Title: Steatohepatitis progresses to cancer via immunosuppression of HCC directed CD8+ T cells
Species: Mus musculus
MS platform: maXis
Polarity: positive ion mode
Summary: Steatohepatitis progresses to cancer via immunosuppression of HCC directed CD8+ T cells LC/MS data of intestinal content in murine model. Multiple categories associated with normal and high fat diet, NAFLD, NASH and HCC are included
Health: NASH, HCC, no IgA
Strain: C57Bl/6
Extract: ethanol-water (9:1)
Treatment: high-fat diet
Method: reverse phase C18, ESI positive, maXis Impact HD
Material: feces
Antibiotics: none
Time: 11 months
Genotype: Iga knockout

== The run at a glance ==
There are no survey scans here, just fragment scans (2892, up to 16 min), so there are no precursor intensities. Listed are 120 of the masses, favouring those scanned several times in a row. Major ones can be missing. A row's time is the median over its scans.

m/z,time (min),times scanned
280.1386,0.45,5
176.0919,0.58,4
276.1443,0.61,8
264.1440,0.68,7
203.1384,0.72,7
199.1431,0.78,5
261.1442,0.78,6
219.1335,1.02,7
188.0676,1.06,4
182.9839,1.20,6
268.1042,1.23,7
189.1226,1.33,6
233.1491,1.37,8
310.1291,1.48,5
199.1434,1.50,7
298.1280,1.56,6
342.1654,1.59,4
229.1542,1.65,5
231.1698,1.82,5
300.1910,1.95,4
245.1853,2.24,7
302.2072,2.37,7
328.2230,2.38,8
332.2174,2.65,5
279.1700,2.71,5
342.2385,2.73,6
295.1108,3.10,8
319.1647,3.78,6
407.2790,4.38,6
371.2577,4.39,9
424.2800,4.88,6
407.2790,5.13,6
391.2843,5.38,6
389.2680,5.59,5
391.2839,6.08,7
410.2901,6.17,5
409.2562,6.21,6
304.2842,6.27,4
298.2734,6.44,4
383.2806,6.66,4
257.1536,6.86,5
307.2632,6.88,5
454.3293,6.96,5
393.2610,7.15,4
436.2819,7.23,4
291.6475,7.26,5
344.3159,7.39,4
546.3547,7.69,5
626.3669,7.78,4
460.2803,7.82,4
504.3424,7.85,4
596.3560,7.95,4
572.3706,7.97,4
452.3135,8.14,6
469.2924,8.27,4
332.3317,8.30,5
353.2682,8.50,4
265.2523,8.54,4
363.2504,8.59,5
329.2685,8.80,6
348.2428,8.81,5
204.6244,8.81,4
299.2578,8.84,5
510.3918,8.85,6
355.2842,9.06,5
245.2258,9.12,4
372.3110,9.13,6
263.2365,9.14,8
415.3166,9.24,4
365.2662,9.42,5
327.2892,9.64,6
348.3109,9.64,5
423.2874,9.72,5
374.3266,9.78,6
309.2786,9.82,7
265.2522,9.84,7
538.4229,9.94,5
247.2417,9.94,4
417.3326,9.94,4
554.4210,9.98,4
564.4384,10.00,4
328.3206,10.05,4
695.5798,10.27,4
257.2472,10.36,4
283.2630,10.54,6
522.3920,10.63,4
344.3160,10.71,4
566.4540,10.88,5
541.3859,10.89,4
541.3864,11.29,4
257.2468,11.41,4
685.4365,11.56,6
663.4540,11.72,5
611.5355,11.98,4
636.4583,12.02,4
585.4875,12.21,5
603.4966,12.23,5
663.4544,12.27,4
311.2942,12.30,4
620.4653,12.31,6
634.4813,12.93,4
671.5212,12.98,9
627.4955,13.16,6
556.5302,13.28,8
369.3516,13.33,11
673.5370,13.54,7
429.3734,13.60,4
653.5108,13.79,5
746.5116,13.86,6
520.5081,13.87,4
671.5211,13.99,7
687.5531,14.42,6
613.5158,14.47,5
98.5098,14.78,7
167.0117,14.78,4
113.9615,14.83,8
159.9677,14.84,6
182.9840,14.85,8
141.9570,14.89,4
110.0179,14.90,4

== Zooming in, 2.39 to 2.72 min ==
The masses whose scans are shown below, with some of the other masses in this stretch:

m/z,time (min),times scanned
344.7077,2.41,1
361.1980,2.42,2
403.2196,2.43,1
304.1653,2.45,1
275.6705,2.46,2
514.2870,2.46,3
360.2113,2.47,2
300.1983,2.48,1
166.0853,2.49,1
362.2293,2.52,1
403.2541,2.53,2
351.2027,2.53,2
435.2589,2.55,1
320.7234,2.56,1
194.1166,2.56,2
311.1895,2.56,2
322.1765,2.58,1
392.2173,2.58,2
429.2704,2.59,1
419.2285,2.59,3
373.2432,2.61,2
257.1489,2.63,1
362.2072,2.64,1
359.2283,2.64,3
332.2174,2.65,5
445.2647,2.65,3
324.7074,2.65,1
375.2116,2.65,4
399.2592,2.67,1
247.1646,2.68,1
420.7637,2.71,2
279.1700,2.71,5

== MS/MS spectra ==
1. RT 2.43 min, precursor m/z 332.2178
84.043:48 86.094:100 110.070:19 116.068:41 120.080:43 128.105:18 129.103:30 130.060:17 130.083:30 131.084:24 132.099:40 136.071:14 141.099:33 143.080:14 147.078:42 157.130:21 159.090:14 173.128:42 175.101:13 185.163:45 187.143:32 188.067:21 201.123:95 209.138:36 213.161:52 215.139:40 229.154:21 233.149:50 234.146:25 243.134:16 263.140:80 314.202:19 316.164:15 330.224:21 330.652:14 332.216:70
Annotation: Ion formula probably C15H30N3O5+.

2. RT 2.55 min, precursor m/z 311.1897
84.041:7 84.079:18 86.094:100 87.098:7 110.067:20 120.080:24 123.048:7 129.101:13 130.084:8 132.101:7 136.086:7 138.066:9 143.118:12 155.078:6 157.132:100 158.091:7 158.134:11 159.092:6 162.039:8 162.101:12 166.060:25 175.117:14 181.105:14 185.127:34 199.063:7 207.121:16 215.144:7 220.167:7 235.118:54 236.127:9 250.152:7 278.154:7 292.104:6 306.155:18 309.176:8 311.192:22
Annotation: Small ions: 136.086 C7H10N3+, 120.080 C8H10N+.

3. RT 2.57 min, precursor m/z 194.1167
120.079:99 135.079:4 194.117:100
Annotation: The ion is C11H16NO2+. This scan alone may not settle the call.

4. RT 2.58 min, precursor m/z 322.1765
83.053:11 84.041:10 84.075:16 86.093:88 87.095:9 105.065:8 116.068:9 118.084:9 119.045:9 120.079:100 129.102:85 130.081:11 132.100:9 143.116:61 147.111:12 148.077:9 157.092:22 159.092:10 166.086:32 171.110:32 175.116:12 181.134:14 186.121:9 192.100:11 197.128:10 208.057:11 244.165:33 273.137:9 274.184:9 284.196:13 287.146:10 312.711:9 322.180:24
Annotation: The ion is C16H24N3O4+. This scan alone may not settle the call.

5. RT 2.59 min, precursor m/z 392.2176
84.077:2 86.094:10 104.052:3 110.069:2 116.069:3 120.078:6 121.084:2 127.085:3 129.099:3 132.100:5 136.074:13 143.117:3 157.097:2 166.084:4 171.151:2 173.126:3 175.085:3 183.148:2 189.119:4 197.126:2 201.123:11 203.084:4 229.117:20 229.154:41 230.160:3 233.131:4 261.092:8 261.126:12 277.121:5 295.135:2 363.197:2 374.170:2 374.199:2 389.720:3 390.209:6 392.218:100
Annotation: [M+H]+ of C20H29N3O5; a weak lead is Tyr-Pro-Ile, CCC(C)C(NC(=O)C1CCCN1C(=O)C(N)Cc1ccc(O)cc1)C(=O)O or something close to it. Estimated probability 0.50.
Peaks:
  392.218 C20H30N3O5+ (precursor)
  277.121 C19H17O2+
  261.126 C19H17O+
  233.131 C18H17+
  229.154 C11H21N2O3+
  229.117 C10H17N2O4+
  203.084 C16H11+
  201.123 C9H17N2O3+
  183.148 C10H19N2O+
  175.085 C10H11N2O+
  143.117 C7H15N2O+
Possible structures for C20H29N3O5 [M+H]+ (probability):
  8% Tyr-Pro-Ile, CCC(C)C(NC(=O)C1CCCN1C(=O)C(N)Cc1ccc(O)cc1)C(=O)O
  7% Tyr-Pro-Leu, CC(C)CC(NC(=O)C1CCCN1C(=O)C(N)Cc1ccc(O)cc1)C(=O)O
  85% not listed

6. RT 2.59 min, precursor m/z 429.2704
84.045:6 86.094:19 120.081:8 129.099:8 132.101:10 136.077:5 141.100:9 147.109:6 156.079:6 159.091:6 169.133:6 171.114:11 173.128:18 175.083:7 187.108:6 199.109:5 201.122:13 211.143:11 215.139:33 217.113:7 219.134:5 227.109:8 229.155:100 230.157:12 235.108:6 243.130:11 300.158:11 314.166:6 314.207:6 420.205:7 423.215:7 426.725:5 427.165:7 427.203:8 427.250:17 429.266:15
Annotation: Ion formula probably C20H37N4O6+. This scan alone may not settle the call.

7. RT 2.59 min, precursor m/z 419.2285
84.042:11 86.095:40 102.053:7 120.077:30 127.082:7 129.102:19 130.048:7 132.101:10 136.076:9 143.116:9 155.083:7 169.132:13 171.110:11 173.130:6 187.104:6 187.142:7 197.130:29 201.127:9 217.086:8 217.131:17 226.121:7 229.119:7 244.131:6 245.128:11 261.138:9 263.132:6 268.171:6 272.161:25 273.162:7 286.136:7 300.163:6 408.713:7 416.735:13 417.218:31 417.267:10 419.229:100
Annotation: Likely formula C21H30N4O5 ([M+H]+, ion C21H31N4O5+).

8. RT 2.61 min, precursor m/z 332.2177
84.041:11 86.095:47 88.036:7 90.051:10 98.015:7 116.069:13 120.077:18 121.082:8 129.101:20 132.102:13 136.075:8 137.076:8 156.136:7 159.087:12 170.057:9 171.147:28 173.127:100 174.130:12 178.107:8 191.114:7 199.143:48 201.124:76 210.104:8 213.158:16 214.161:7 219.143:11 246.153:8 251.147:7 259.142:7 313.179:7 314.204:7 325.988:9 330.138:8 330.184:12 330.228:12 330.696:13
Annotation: Ion formula probably C15H30N3O5+.

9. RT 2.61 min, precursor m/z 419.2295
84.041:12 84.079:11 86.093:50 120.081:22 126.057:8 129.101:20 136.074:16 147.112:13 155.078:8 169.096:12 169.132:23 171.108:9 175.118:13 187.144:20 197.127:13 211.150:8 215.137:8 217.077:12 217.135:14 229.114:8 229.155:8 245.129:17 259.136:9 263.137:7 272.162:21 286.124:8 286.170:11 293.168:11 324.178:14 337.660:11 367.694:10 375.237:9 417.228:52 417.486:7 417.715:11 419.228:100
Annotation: Ion formula probably C21H31N4O5+. This scan alone may not settle the call.

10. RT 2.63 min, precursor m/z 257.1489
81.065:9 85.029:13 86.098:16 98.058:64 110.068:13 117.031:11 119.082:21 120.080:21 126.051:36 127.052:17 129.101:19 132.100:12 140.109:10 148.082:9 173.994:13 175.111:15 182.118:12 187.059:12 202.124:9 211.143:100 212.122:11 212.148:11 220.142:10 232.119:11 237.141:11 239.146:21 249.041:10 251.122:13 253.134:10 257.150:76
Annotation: Ion formula probably C12H21N2O4+.

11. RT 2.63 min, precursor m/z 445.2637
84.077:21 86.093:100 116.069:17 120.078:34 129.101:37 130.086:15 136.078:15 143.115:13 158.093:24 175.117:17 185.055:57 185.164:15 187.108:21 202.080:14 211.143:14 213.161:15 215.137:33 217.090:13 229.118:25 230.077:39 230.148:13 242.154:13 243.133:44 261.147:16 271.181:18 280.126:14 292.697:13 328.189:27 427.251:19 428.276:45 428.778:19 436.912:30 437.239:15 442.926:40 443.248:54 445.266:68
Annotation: Precursor loses H2O to 427.251. Small ions: 130.086 C6H12NO2+.

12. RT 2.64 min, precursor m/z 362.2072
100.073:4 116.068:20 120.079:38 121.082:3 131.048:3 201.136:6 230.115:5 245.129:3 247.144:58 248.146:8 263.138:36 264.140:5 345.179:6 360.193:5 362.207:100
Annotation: [M+H]+ of C19H27N3O4; a weak lead is Val-Phe-Pro, CC(C)C(N)C(=O)NC(Cc1ccccc1)C(=O)N1CCCC1C(=O)O or something close to it. Estimated probability 0.52.
Peaks:
  362.207 C19H28N3O4+ (precursor)
  345.179 C19H25N2O4+ (loss of NH3)
  263.138 C14H19N2O3+ (loss of C5H9NO)
  247.144 C14H19N2O2+
  131.048 C9H7O+

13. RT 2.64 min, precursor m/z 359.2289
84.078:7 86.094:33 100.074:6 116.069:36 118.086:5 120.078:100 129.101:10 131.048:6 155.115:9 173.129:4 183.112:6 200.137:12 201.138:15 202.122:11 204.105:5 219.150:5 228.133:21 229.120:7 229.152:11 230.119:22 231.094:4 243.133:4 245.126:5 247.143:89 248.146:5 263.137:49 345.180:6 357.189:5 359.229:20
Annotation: Ion formula probably C16H31N4O5+. Estimated probability 0.59.
Peaks:
  359.229 C16H31N4O5+ (precursor)
  263.137 C14H19N2O3+
  247.143 C14H19N2O2+
  243.133 C11H19N2O4+
  228.133 C10H18N3O3+
  202.122 C13H16NO+
  201.138 C13H17N2+
  183.112 C9H15N2O2+
  173.129 C8H17N2O2+
  129.101 C6H13N2O+
  118.086 C5H12NO2+

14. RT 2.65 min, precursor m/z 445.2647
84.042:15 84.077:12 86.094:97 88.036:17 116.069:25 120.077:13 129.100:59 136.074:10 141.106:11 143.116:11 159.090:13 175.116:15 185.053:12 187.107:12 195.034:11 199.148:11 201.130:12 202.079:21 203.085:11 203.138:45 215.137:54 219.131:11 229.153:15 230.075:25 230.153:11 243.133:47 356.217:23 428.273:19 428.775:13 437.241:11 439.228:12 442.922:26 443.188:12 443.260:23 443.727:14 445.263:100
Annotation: Ion formula probably C20H37N4O7+. This scan alone may not settle the call.

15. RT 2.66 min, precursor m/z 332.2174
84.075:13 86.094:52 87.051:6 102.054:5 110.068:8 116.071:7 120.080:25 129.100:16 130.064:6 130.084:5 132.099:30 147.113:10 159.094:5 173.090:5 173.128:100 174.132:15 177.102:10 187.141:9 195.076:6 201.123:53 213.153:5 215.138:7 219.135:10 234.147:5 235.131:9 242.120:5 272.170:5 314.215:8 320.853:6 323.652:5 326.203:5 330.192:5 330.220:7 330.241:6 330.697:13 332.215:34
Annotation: Likely formula C15H29N3O5 ([M+H]+, ion C15H30N3O5+). This scan alone may not settle the call. Estimated probability 0.91.
Peaks:
  332.215 C15H30N3O5+ (precursor)
  235.131 C14H19O3+
  234.147 C14H20NO2+
  219.135 C12H17N3O+•
  215.138 C10H19N2O3+
  201.123 C9H17N2O3+
  177.102 C10H13N2O+
  173.128 C8H17N2O2+
  173.090 C7H13N2O3+
  147.113 C6H15N2O2+
  130.064 C9H8N+
  120.080 C8H10N+
  102.054 C4H8NO2+

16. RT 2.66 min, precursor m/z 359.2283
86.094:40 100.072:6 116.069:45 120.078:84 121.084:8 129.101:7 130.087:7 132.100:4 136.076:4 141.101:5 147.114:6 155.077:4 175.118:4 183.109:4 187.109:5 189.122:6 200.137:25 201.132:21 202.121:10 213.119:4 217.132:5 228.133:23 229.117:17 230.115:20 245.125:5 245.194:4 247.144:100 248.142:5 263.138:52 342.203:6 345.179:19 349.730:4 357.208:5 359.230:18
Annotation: Ion formula probably C16H31N4O5+. Estimated probability 0.59.
Peaks:
  359.230 C16H31N4O5+ (precursor)
  263.138 C14H19N2O3+
  247.144 C14H19N2O2+
  229.117 C10H17N2O4+
  228.133 C10H18N3O3+
  217.132 C13H17N2O+
  213.119 C5H17N4O5+
  202.121 C13H16NO+
  200.137 C9H18N3O2+
  189.122 C8H17N2O3+
  175.118 C6H15N4O2+
  141.101 C7H13N2O+
  136.076 C8H10NO+
  129.101 C6H13N2O+
  116.069 C5H10NO2+

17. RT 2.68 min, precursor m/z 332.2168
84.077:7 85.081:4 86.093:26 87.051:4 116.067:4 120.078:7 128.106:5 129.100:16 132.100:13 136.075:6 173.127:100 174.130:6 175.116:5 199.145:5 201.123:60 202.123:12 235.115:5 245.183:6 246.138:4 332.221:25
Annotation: Likely formula C15H29N3O5 ([M+H]+, ion C15H30N3O5+). This scan alone may not settle the call. Estimated probability 0.91.
Peaks:
  201.123 C9H17N2O3+
  173.127 C8H17N2O2+
  136.075 C8H10NO+
  128.106 C7H14NO+

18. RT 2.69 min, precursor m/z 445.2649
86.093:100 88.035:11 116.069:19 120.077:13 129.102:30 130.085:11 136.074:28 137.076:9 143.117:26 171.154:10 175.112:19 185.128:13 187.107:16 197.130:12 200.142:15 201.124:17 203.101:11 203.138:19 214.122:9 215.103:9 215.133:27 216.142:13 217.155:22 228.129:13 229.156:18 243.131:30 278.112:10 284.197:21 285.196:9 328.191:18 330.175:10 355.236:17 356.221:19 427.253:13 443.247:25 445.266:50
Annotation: Ion formula probably C20H37N4O7+. This scan alone may not settle the call.

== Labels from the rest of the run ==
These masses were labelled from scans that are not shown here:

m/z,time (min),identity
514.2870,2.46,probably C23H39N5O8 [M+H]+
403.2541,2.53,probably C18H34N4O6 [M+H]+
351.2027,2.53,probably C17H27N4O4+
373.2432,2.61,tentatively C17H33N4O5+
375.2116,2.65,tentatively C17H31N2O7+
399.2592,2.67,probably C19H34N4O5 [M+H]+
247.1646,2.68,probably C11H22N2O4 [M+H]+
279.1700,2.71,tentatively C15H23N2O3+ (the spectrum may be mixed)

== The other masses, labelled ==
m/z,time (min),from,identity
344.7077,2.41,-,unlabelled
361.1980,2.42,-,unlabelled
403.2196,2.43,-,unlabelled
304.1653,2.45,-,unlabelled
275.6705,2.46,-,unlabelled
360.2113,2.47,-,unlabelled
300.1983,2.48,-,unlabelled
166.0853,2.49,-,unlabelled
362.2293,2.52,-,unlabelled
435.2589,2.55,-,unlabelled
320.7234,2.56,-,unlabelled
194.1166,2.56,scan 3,probably C11H16NO2+
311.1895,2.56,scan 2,unlabelled
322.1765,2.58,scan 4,probably C16H24N3O4+
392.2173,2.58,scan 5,"tentatively Tyr-Pro-Ile or an isomer, C20H29N3O5 [M+H]+"
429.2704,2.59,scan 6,tentatively C20H37N4O6+
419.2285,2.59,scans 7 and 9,probably C21H30N4O5 [M+H]+
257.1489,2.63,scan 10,tentatively C12H21N2O4+
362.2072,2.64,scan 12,"tentatively Val-Phe-Pro or an isomer, C19H27N3O4 [M+H]+"
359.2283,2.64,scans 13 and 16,tentatively C16H31N4O5+
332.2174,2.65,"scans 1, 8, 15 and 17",probably C15H29N3O5 [M+H]+
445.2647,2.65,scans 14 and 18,tentatively C20H37N4O7+
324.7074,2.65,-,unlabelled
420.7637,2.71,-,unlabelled